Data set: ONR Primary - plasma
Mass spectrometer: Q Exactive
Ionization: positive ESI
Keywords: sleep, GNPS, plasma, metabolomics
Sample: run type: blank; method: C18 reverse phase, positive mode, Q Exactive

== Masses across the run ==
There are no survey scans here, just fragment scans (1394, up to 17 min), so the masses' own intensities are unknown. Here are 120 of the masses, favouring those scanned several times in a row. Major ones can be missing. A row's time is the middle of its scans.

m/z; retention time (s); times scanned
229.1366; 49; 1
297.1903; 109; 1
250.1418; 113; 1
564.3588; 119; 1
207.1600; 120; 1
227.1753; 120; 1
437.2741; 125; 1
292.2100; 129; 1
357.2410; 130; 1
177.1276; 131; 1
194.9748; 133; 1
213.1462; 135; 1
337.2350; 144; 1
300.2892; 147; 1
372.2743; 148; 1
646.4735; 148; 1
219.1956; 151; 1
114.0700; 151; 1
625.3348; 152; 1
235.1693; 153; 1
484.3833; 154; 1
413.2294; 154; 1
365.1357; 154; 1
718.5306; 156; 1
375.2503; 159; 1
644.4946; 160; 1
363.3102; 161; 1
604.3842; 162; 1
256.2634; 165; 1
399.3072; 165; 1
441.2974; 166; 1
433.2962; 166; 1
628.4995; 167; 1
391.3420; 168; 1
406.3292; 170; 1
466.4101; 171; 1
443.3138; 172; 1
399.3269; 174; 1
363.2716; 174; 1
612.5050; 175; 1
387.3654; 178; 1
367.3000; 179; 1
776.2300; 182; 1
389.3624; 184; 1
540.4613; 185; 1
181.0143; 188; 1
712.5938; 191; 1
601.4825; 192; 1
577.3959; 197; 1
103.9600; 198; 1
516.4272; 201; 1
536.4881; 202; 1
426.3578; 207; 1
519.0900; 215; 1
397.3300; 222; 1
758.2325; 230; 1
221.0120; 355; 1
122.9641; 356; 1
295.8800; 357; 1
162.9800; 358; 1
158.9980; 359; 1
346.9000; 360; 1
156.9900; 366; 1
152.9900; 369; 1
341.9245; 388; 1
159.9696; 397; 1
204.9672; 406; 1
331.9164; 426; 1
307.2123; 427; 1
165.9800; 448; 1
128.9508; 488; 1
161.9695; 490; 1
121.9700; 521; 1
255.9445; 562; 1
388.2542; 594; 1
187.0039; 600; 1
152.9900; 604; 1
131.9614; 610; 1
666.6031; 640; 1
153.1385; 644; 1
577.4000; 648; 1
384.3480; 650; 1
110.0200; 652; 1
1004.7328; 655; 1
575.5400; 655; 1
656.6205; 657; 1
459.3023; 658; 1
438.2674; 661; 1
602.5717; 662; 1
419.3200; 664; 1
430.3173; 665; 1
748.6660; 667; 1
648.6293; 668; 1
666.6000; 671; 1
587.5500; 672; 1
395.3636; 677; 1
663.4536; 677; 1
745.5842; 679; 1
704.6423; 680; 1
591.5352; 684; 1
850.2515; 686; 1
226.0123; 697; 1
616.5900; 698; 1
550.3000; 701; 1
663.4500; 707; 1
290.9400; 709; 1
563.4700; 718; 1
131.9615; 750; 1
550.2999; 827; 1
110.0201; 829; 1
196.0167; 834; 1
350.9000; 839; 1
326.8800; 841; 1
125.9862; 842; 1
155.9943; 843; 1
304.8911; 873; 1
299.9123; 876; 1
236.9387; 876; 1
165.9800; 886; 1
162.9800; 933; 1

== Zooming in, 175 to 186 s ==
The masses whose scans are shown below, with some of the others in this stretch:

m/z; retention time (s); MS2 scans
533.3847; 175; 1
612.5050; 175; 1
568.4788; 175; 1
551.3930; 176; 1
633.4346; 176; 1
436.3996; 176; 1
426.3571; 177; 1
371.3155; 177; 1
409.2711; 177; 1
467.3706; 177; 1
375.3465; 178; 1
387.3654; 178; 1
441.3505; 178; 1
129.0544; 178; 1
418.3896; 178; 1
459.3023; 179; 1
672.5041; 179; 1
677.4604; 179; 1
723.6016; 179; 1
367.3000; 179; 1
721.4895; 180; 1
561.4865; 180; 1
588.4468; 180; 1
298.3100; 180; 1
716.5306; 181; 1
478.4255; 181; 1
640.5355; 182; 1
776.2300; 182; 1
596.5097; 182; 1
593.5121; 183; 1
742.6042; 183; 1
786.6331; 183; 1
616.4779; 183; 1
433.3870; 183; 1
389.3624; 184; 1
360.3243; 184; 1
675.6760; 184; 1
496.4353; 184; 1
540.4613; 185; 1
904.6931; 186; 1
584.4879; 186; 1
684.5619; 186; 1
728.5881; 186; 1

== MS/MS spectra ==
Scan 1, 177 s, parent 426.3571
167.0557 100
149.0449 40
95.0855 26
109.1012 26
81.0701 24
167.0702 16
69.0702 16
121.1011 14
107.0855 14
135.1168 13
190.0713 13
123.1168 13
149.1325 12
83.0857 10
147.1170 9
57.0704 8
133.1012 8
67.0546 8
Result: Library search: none. No confident formula. Low-mass fragments fit 149.1325 C11H17+, 149.0449 C5H9O5+, 147.1170 C11H15+, 135.1168 C10H15+, 133.1012 C10H13+, 123.1168 C9H15+, 121.1011 C9H13+, 109.1012 C8H13+, 107.0855 C8H11+, 95.0855 C7H11+, 83.0857 C6H11+, 81.0701 C6H9+, 69.0702 C5H9+, 67.0546 C5H7+, 57.0704 C4H9+.

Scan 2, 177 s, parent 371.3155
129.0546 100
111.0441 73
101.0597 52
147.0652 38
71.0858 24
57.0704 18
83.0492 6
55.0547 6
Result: Putatively Di(2-ethylhexyl) adipate (C22H42O4, [M+H]+): CCCCC(CC)COC(=O)CCCCC(=O)OCC(CC)CCCC.
Peaks: m/z 55.0547 C4H7+; m/z 57.0704 C4H9+; m/z 71.0858 C5H11+; m/z 83.0492 C5H7O+; m/z 101.0597 C5H9O2+; m/z 111.0441 C6H7O2+; m/z 129.0546 C6H9O3+; m/z 147.0652 C6H11O4+

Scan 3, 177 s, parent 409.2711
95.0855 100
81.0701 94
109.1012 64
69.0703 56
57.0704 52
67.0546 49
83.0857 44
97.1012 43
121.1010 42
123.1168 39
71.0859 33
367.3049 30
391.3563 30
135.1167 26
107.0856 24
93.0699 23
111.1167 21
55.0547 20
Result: Comes out with scan 2, and the two masses fit one molecule, C22H42O4, as [M+H]+ there and [M+K]+ here. [M+K]+ of C22H42O4, probably Di(2-ethylhexyl) adipate, CCCCC(CC)COC(=O)CCCCC(=O)OCC(CC)CCCC. (p = 0.78). Likely class: Fatty Acyls. This ion alone may not settle the call.
Peaks: m/z 55.0547 C4H7+; m/z 57.0704 C4H9+; m/z 67.0546 C5H7+; m/z 69.0703 C5H9+; m/z 71.0859 C5H11+; m/z 81.0701 C6H9+; m/z 83.0857 C6H11+; m/z 93.0699 C7H9+; m/z 95.0855 C7H11+; m/z 97.1012 C7H13+; m/z 107.0856 C8H11+; m/z 109.1012 C8H13+; m/z 111.1167 C8H15+; m/z 121.1010 C9H13+; m/z 123.1168 C9H15+; m/z 135.1167 C10H15+

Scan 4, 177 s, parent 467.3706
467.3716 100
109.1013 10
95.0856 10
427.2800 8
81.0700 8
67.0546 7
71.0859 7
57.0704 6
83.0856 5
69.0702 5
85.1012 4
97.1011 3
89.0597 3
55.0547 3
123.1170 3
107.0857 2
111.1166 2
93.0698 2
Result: Best ion formula, uncertain: C28H51O5+. (p = 0.81).
Peaks: m/z 55.0547 C4H7+; m/z 57.0704 C4H9+; m/z 67.0546 C5H7+; m/z 69.0702 C5H9+; m/z 71.0859 C5H11+; m/z 81.0700 C6H9+; m/z 83.0856 C6H11+; m/z 85.1012 C6H13+; m/z 93.0698 C7H9+; m/z 95.0856 C7H11+; m/z 97.1011 C7H13+; m/z 107.0857 C8H11+; m/z 109.1013 C8H13+; m/z 111.1166 C8H15+; m/z 123.1170 C9H15+; m/z 467.3716 C28H51O5+ precursor

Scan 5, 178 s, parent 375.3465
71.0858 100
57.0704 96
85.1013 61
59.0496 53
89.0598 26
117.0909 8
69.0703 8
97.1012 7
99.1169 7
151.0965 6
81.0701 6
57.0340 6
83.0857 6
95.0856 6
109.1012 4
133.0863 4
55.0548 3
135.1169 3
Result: Level 3: related to MG 18:0, with +CH4 (+16.0313 Da). So [M+H]+ of C22H46O4. The link is tentative.
Peaks: m/z 55.0548 C4H7+; m/z 57.0340 C3H5O+; m/z 57.0704 C4H9+; m/z 69.0703 C5H9+; m/z 71.0858 C5H11+; m/z 81.0701 C6H9+; m/z 83.0857 C6H11+; m/z 85.1013 C6H13+; m/z 95.0856 C7H11+; m/z 97.1012 C7H13+; m/z 99.1169 C7H15+; m/z 109.1012 C8H13+; m/z 135.1169 C10H15+

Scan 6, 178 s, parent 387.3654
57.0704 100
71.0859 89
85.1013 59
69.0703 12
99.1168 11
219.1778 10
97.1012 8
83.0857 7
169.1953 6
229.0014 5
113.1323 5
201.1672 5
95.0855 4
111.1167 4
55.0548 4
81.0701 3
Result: Likely formula C24H50OS ([M+H]+, ion C24H51OS+). (p = 0.80).
Peaks: m/z 55.0548 C4H7+; m/z 57.0704 C4H9+; m/z 69.0703 C5H9+; m/z 71.0859 C5H11+; m/z 83.0857 C6H11+; m/z 85.1013 C6H13+; m/z 95.0855 C7H11+; m/z 97.1012 C7H13+; m/z 99.1168 C7H15+; m/z 111.1167 C8H15+; m/z 113.1323 C8H17+; m/z 169.1953 C12H25+; m/z 201.1672 C12H25S+; m/z 219.1778 C12H27OS+
Chance of each structure for C24H50OS [M+H]+: 1-dodecylsulfinyldodecane, CCCCCCCCCCCCS(=O)CCCCCCCCCCCC: 0.49; 5-dodecan-5-ylsulfinyldodecane, CCCCCCCC(CCCC)S(=O)C(CCCC)CCCCCCC: 0.06; other: 0.45

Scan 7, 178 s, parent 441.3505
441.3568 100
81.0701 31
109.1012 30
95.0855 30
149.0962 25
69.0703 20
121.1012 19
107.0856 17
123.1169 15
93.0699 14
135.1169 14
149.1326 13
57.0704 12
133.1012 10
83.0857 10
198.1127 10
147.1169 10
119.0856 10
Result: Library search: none. Formula candidates: C25H49N2O2S+ 0.11. Low-mass fragments fit 149.1326 C11H17+, 149.0962 C10H13O+, 147.1169 C11H15+, 135.1169 C10H15+, 133.1012 C10H13+, 123.1169 C9H15+, 121.1012 C9H13+, 119.0856 C9H11+, 109.1012 C8H13+, 107.0856 C8H11+, 95.0855 C7H11+, 93.0699 C7H9+, 83.0857 C6H11+, 81.0701 C6H9+, 69.0703 C5H9+, 57.0704 C4H9+.

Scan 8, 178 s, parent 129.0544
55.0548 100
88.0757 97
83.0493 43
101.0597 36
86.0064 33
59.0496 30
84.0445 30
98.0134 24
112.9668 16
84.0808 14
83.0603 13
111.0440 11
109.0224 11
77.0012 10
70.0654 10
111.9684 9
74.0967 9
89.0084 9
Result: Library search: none. No confident formula. Mass differences fit CO to 101.0597, CH5N to 98.0134, CH2O2 to 83.0493, C2H2O3 to 55.0548. Low-mass fragments fit 111.0440 C6H7O2+, 101.0597 C5H9O2+, 84.0445 C4H6NO+, 83.0603 C4H7N2+, 83.0493 C5H7O+, 59.0496 C3H7O+, 55.0548 C4H7+. Often a marker: 84.0445 (glutamate or glutamine fragment); isomers are possible.

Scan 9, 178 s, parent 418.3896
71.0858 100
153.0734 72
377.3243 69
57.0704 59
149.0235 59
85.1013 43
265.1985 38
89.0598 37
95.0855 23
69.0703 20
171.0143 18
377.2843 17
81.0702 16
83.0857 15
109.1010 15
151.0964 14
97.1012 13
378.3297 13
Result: Best ion formula, uncertain: C24H52NO4+. This ion alone may not settle the call. (p = 0.84).
Peaks: m/z 57.0704 C4H9+; m/z 69.0703 C5H9+; m/z 71.0858 C5H11+; m/z 81.0702 C6H9+; m/z 83.0857 C6H11+; m/z 85.1013 C6H13+; m/z 95.0855 C7H11+; m/z 97.1012 C7H13+; m/z 109.1010 C8H13+; m/z 151.0964 C6H15O4+

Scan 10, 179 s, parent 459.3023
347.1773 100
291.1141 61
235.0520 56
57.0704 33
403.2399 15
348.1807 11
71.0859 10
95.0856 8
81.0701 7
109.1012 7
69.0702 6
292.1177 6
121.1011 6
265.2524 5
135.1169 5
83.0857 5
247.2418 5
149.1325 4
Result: Likely formula C28H43O3P ([M+H]+, ion C28H44O3P+). (p = 0.90). Likely class: Benzene and substituted derivatives.
Peaks: m/z 57.0704 C4H9+; m/z 69.0702 C5H9+; m/z 71.0859 C5H11+; m/z 81.0701 C6H9+; m/z 83.0857 C6H11+; m/z 95.0856 C7H11+; m/z 109.1012 C8H13+; m/z 121.1011 C9H13+; m/z 135.1169 C10H15+; m/z 149.1325 C11H17+; m/z 235.0520 C12H12O3P+; m/z 247.2418 C18H31+; m/z 291.1141 C16H20O3P+; m/z 347.1773 C20H28O3P+; m/z 403.2399 C24H36O3P+ (loss of C4H8)
Chance of each structure for C28H43O3P [M+H]+: bis(2,4-ditert-butylphenyl) hydrogen phosphite, CC(C)(C)c1ccc(OP(O)Oc2ccc(C(C)(C)C)cc2C(C)(C)C)c(C(C)(C)C)c1: 0.15; bis(3,4-ditert-butylphenyl) hydrogen phosphite, CC(C)(C)c1ccc(OP(O)Oc2ccc(C(C)(C)C)c(C(C)(C)C)c2)cc1C(C)(C)C: 0.03; other: 0.82

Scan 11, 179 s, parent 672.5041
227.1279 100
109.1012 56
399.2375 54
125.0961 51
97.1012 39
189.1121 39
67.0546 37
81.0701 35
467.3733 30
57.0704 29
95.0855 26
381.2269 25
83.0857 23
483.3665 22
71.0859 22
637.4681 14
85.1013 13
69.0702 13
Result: Best ion formula, uncertain: C37H70NO9+.
Peaks: m/z 57.0704 C4H9+; m/z 67.0546 C5H7+; m/z 69.0702 C5H9+; m/z 71.0859 C5H11+; m/z 81.0701 C6H9+; m/z 83.0857 C6H11+; m/z 85.1013 C6H13+; m/z 95.0855 C7H11+; m/z 97.1012 C7H13+; m/z 109.1012 C8H13+; m/z 125.0961 C8H13O+; m/z 189.1121 C9H17O4+; m/z 227.1279 C12H19O4+; m/z 399.2375 C21H35O7+; m/z 467.3733 C28H51O5+; m/z 483.3665 C28H51O6+; m/z 637.4681 C37H65O8+ (loss of H2O + NH3)

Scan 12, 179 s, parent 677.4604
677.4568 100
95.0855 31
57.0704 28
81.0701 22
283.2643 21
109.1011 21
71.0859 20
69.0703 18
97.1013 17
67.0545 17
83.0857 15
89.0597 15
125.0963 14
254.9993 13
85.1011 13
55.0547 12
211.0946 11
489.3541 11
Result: Best ion formula, uncertain: C37H66NaO9+.
Peaks: m/z 55.0547 C4H7+; m/z 57.0704 C4H9+; m/z 67.0545 C5H7+; m/z 69.0703 C5H9+; m/z 71.0859 C5H11+; m/z 81.0701 C6H9+; m/z 83.0857 C6H11+; m/z 85.1011 C6H13+; m/z 95.0855 C7H11+; m/z 97.1013 C7H13+; m/z 109.1011 C8H13+; m/z 125.0963 C8H13O+; m/z 211.0946 C9H16NaO4+; m/z 283.2643 C18H35O2+; m/z 489.3541 C28H50NaO5+; m/z 677.4568 C37H66NaO9+ precursor

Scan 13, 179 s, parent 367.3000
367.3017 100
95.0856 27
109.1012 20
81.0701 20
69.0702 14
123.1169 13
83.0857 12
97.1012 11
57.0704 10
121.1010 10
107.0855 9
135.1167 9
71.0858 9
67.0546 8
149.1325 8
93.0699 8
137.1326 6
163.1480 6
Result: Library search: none. Formula candidates: C26H39O+ 0.79. If C26H39O+: assigned product ions: 163.1480 C12H19+, 149.1325 C11H17+, 137.1326 C10H17+, 135.1167 C10H15+, 123.1169 C9H15+, 121.1010 C9H13+, 109.1012 C8H13+, 107.0855 C8H11+, 97.1012 C7H13+, 95.0856 C7H11+, 93.0699 C7H9+, 83.0857 C6H11+, 81.0701 C6H9+, 71.0858 C5H11+, 69.0702 C5H9+, 67.0546 C5H7+, 57.0704 C4H9+.

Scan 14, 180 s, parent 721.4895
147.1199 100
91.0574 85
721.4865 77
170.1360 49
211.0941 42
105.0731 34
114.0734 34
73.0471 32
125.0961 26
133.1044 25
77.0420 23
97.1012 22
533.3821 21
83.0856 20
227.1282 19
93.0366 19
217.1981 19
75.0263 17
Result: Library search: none. No confident formula. Low-mass fragments fit 125.0961 C8H13O+, 97.1012 C7H13+, 83.0856 C6H11+.

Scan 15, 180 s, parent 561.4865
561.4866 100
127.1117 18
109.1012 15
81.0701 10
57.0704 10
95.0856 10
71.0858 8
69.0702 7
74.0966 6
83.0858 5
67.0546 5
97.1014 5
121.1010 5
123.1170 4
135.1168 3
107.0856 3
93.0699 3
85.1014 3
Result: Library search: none. No confident formula. Low-mass fragments fit 135.1168 C10H15+, 127.1117 C8H15O+, 123.1170 C9H15+, 121.1010 C9H13+, 109.1012 C8H13+, 107.0856 C8H11+, 97.1014 C7H13+, 95.0856 C7H11+, 93.0699 C7H9+, 85.1014 C6H13+, 83.0858 C6H11+, 81.0701 C6H9+, 74.0966 C4H12N+, 71.0858 C5H11+, 69.0702 C5H9+, 67.0546 C5H7+, 57.0704 C4H9+.

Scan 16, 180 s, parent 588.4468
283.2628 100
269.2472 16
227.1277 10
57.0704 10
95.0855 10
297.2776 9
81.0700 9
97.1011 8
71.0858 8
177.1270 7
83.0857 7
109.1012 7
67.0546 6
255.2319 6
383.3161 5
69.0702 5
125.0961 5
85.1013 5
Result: Best ion formula, uncertain: C32H62NO8+. (p = 0.80).
Peaks: m/z 57.0704 C4H9+; m/z 67.0546 C5H7+; m/z 69.0702 C5H9+; m/z 71.0858 C5H11+; m/z 81.0700 C6H9+; m/z 83.0857 C6H11+; m/z 85.1013 C6H13+; m/z 95.0855 C7H11+; m/z 97.1011 C7H13+; m/z 109.1012 C8H13+; m/z 125.0961 C8H13O+; m/z 177.1270 C12H17O+; m/z 227.1277 C12H19O4+; m/z 255.2319 C16H31O2+; m/z 269.2472 C17H33O2+; m/z 283.2628 C18H35O2+; m/z 383.3161 C23H43O4+

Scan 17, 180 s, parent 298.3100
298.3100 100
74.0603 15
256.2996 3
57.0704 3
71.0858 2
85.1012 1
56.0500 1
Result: Likely formula C19H39NO ([M+H]+, ion C19H40NO+). (p = 0.97).
Peaks: m/z 56.0500 C3H6N+; m/z 57.0704 C4H9+; m/z 71.0858 C5H11+; m/z 74.0603 C3H8NO+; m/z 85.1012 C6H13+; m/z 256.2996 C17H38N+ (loss of C2H2O); m/z 298.3100 C19H40NO+ precursor
Chance of each structure for C19H39NO [M+H]+: N-hexadecyl-N-methylacetamide, CCCCCCCCCCCCCCCCN(C)C(C)=O: 0.18; other: 0.82

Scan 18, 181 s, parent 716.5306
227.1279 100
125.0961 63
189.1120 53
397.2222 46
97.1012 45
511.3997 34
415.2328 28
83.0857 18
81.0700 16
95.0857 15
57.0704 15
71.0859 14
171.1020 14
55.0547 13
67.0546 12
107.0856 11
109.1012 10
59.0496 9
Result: Best ion formula, uncertain: C39H74NO10+.
Peaks: m/z 55.0547 C4H7+; m/z 57.0704 C4H9+; m/z 59.0496 C3H7O+; m/z 67.0546 C5H7+; m/z 71.0859 C5H11+; m/z 81.0700 C6H9+; m/z 83.0857 C6H11+; m/z 95.0857 C7H11+; m/z 97.1012 C7H13+; m/z 107.0856 C8H11+; m/z 109.1012 C8H13+; m/z 125.0961 C8H13O+; m/z 171.1020 C9H15O3+; m/z 189.1120 C9H17O4+; m/z 227.1279 C12H19O4+; m/z 415.2328 C21H35O8+; m/z 511.3997 C30H55O6+

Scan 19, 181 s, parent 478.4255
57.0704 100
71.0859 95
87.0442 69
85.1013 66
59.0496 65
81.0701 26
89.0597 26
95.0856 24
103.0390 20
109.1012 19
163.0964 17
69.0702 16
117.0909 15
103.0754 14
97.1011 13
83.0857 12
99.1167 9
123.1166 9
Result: Best ion formula, uncertain: C30H56NO3+. (p = 0.84).
Peaks: m/z 57.0704 C4H9+; m/z 59.0496 C3H7O+; m/z 69.0702 C5H9+; m/z 71.0859 C5H11+; m/z 81.0701 C6H9+; m/z 83.0857 C6H11+; m/z 85.1013 C6H13+; m/z 87.0442 C4H7O2+; m/z 95.0856 C7H11+; m/z 97.1011 C7H13+; m/z 99.1167 C7H15+; m/z 103.0390 C4H7O3+; m/z 103.0754 C5H11O2+; m/z 109.1012 C8H13+; m/z 117.0909 C6H13O2+; m/z 123.1166 C9H15+

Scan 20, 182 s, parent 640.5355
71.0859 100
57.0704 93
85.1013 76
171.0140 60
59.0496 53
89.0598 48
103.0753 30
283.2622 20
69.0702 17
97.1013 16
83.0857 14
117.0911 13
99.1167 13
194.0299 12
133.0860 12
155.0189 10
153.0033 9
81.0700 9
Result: Likely formula C34H70O9 ([M+NH4]+, ion C34H74NO9+). (p = 0.92).
Peaks: m/z 57.0704 C4H9+; m/z 59.0496 C3H7O+; m/z 69.0702 C5H9+; m/z 71.0859 C5H11+; m/z 81.0700 C6H9+; m/z 83.0857 C6H11+; m/z 85.1013 C6H13+; m/z 97.1013 C7H13+; m/z 99.1167 C7H15+; m/z 103.0753 C5H11O2+; m/z 117.0911 C6H13O2+
Chance of each structure for C34H70O9 [M+NH4]+: CCCCCCCCCCCCCOCC(C)OCC(C)OCC(C)OCC(C)OCC(C)OCCOCCOCCO: 0.22; CCCCCCCCCCCCOCC(C)OCC(C)OCC(C)OCC(C)OCC(C)OCC(C)OCCOCCO: 0.06; CCCCCCCCCCCCCCOCC(C)OCC(C)OCC(C)OCC(C)OCCOCCOCCOCCO: 0.04; other: 0.68

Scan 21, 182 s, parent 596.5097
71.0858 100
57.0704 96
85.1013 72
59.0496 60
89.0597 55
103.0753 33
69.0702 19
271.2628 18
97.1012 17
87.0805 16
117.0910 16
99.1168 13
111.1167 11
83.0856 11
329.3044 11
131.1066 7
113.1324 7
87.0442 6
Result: [M+NH4]+ of C32H66O8; a weak lead is CCCCCCCCCCCCCOCC(C)OCC(C)OCC(C)OCC(C)OCC(C)OCCOCCO or something close to it. (p = 0.51). Likely class: Organooxygen compounds.
Peaks: m/z 57.0704 C4H9+; m/z 59.0496 C3H7O+; m/z 69.0702 C5H9+; m/z 71.0858 C5H11+; m/z 83.0856 C6H11+; m/z 85.1013 C6H13+; m/z 87.0442 C4H7O2+; m/z 87.0805 C5H11O+; m/z 97.1012 C7H13+; m/z 99.1168 C7H15+; m/z 103.0753 C5H11O2+; m/z 111.1167 C8H15+; m/z 113.1324 C8H17+; m/z 117.0910 C6H13O2+; m/z 131.1066 C7H15O2+; m/z 271.2628 C17H35O2+
Chance of each structure for C32H66O8 [M+NH4]+: CCCCCCCCCCCCCOCC(C)OCC(C)OCC(C)OCC(C)OCC(C)OCCOCCO: 0.25; CCCCCCCCCCCCCCOCC(C)OCC(C)OCC(C)OCC(C)OCCOCCOCCO: 0.03; other: 0.72

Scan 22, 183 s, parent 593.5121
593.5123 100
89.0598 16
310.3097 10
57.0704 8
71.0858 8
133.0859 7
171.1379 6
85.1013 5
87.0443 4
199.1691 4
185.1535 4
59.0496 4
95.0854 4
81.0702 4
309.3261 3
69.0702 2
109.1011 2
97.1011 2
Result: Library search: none. No confident formula. Low-mass fragments fit 171.1379 C10H19O2+, 133.0859 C6H13O3+, 109.1011 C8H13+, 97.1011 C7H13+, 95.0854 C7H11+, 89.0598 C4H9O2+, 87.0443 C4H7O2+, 85.1013 C6H13+, 81.0702 C6H9+, 71.0858 C5H11+, 69.0702 C5H9+, 59.0496 C3H7O+, 57.0704 C4H9+. Often a marker: 133.0859 (polyethylene glycol unit), 89.0598 (polyethylene glycol unit); isomers are possible.

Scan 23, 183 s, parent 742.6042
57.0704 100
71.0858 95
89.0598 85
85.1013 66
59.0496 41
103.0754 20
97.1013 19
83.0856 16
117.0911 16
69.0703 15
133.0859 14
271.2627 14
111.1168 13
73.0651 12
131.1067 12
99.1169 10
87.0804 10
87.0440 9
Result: Likely formula C39H80O11 ([M+NH4]+, ion C39H84NO11+). (p = 0.86). Likely class: Organooxygen compounds.
Peaks: m/z 57.0704 C4H9+; m/z 59.0496 C3H7O+; m/z 69.0703 C5H9+; m/z 71.0858 C5H11+; m/z 73.0651 C4H9O+; m/z 83.0856 C6H11+; m/z 85.1013 C6H13+; m/z 87.0440 C4H7O2+; m/z 87.0804 C5H11O+; m/z 97.1013 C7H13+; m/z 99.1169 C7H15+; m/z 103.0754 C5H11O2+; m/z 111.1168 C8H15+; m/z 117.0911 C6H13O2+; m/z 131.1067 C7H15O2+; m/z 271.2627 C17H35O2+
Chance of each structure for C39H80O11 [M+NH4]+: CCCCCCCCCCCCOCCOCCOCCOCCOCCOCCOCCOCCOCCOCCOCCCCCCC: 0.05; CCCCCCCCCCCCOCCOCCOCCOCC(C)OCC(C)OCC(C)OCC(C)OCC(C)OCC(C)OCC(C)O (in silico): 0.05; CCCCCCCCCCCCOCC(C)OCC(C)OCC(C)OCC(C)OCC(C)OCC(C)OCC(C)OCCOCCOCCO (in silico): 0.03; other: 0.87

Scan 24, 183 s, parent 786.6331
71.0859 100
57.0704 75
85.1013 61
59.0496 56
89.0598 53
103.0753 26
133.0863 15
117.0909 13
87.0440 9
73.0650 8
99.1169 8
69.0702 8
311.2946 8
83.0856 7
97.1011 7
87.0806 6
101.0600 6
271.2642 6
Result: Likely formula C41H84O12 ([M+NH4]+, ion C41H88NO12+). (p = 0.92). Likely class: Organooxygen compounds.
Peaks: m/z 57.0704 C4H9+; m/z 59.0496 C3H7O+; m/z 69.0702 C5H9+; m/z 71.0859 C5H11+; m/z 73.0650 C4H9O+; m/z 83.0856 C6H11+; m/z 85.1013 C6H13+; m/z 87.0440 C4H7O2+; m/z 87.0806 C5H11O+; m/z 97.1011 C7H13+; m/z 99.1169 C7H15+; m/z 101.0600 C5H9O2+; m/z 103.0753 C5H11O2+; m/z 117.0909 C6H13O2+; m/z 271.2642 C17H35O2+; m/z 311.2946 C20H39O2+
Chance of each structure for C41H84O12 [M+NH4]+: CCCCCCCCCCCCOCC(C)OCC(C)OCC(C)OCC(C)OCC(C)OCC(C)OCC(C)OCCOCCOCCOCCO (in silico): 0.09; CCCCCCCCCCCCCCOCC(C)OCC(C)OCC(C)OCC(C)OCC(C)OCCOCCOCCOCCOCCOCCO: 0.07; CCCCCCCCCCCCCOCC(C)OCC(C)OCC(C)OCC(C)OCC(C)OCC(C)OCCOCCOCCOCCOCCO: 0.07; other: 0.77

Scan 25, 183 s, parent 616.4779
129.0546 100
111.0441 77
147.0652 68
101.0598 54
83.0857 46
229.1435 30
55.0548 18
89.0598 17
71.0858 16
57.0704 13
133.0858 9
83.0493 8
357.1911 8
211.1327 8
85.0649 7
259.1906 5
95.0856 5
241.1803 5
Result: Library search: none. Formula candidates: C34H66NO8+ 0.88. If C34H66NO8+: assigned product ions: 259.1906 C14H27O4+, 241.1803 C14H25O3+, 229.1435 C12H21O4+, 211.1327 C12H19O3+, 147.0652 C6H11O4+, 129.0546 C6H9O3+, 111.0441 C6H7O2+, 101.0598 C5H9O2+, 95.0856 C7H11+, 85.0649 C5H9O+, 83.0857 C6H11+, 83.0493 C5H7O+, 71.0858 C5H11+, 57.0704 C4H9+, 55.0548 C4H7+.

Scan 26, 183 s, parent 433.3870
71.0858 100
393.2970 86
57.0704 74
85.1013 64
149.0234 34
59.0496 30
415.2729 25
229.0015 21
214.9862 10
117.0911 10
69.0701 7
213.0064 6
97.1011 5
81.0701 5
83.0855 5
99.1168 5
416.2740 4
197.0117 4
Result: Likely formula C25H52O5 ([M+H]+, ion C25H53O5+). (p = 0.81). Likely class: Organooxygen compounds.
Peaks: m/z 57.0704 C4H9+; m/z 59.0496 C3H7O+; m/z 69.0701 C5H9+; m/z 71.0858 C5H11+; m/z 81.0701 C6H9+; m/z 83.0855 C6H11+; m/z 85.1013 C6H13+; m/z 97.1011 C7H13+; m/z 99.1168 C7H15+; m/z 117.0911 C6H13O2+
Chance of each structure for C25H52O5 [M+H]+: CCCCCCCCCCCCCOCC(C)OCC(C)OCC(C)OCC(C)O (in silico): 0.16; other: 0.84

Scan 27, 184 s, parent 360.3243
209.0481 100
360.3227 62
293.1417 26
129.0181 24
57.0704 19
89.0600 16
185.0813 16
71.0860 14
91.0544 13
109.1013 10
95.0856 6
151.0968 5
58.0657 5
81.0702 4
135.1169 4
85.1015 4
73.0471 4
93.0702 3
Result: Best ion formula, uncertain: C22H43NNaO+. This ion alone may not settle the call.

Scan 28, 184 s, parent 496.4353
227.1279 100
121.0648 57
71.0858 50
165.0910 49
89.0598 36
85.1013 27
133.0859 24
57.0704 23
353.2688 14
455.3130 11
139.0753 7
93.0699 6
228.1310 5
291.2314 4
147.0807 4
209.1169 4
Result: Best ion formula, uncertain: C30H58NO4+. This ion alone may not settle the call. (p = 0.73).
Peaks: m/z 57.0704 C4H9+; m/z 71.0858 C5H11+; m/z 85.1013 C6H13+; m/z 93.0699 C7H9+; m/z 121.0648 C8H9O+; m/z 139.0753 C8H11O2+; m/z 165.0910 C10H13O2+; m/z 227.1279 C12H19O4+; m/z 353.2688 C21H37O4+

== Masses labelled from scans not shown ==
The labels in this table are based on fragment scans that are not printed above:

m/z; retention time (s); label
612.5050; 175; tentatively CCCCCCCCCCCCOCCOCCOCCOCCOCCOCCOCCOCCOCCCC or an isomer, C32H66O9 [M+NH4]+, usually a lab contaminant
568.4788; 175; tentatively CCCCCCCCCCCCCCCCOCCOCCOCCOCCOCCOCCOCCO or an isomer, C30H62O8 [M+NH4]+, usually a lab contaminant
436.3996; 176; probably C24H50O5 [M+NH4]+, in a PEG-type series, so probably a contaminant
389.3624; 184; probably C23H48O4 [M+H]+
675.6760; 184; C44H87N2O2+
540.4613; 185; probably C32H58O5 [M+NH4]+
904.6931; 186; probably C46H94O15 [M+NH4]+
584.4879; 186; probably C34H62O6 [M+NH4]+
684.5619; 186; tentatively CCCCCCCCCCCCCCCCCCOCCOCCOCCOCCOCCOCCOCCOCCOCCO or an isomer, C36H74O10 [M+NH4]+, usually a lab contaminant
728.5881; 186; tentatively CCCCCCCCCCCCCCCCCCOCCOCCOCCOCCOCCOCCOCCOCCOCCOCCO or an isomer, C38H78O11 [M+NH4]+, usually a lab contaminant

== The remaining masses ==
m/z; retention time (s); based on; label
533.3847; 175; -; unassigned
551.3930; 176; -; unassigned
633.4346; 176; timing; probably [M+K]+ of the molecule that gives 612.5050 (tentatively CCCCCCCCCCCCOCCOCCOCCOCCOCCOCCOCCOCCOCCCC or an isomer), usually a lab contaminant
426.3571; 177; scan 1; unassigned
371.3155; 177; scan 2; putatively Di(2-ethylhexyl) adipate, C22H42O4 [M+H]+, usually a lab contaminant
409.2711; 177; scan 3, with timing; probably [M+K]+ of the molecule that gives 371.3155 (putatively Di(2-ethylhexyl) adipate), usually a lab contaminant
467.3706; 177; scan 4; tentatively C28H51O5+
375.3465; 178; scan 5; probably C22H46O4 [M+H]+
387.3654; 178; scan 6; probably C24H50OS [M+H]+
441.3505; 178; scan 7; unassigned
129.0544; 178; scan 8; unassigned
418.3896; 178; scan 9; tentatively C24H52NO4+
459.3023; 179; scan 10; probably C28H43O3P [M+H]+
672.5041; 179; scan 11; tentatively C37H70NO9+
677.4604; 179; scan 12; tentatively C37H66NaO9+
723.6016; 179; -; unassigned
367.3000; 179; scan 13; unassigned
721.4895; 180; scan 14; unassigned
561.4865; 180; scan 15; unassigned
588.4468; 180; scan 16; tentatively C32H62NO8+
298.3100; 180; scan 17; probably C19H39NO [M+H]+
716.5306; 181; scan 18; tentatively C39H74NO10+
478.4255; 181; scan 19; tentatively C30H56NO3+
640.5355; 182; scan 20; probably C34H70O9 [M+NH4]+, in a PEG-type series, so probably a contaminant
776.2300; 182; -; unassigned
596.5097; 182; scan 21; tentatively CCCCCCCCCCCCCOCC(C)OCC(C)OCC(C)OCC(C)OCC(C)OCCOCCO or an isomer, C32H66O8 [M+NH4]+, usually a lab contaminant
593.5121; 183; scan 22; unassigned
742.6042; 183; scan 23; probably C39H80O11 [M+NH4]+
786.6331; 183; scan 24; probably C41H84O12 [M+NH4]+
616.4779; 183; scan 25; unassigned
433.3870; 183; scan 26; probably C25H52O5 [M+H]+
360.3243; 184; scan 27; tentatively C22H43NNaO+
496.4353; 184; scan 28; tentatively C30H58NO4+

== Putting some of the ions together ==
- At 175 s, 2 masses probably come from one molecule, tentatively CCCCCCCCCCCCOCCOCCOCCOCCOCCOCCOCCOCCOCCCC or an isomer (C32H66O9), usually a lab contaminant: 612.5050 [M+NH4]+ and 633.4346 [M+K]+.
- At 177 s, 2 masses probably come from one molecule, putatively Di(2-ethylhexyl) adipate (C22H42O4), usually a lab contaminant: 371.3155 [M+H]+ and 409.2711 [M+K]+.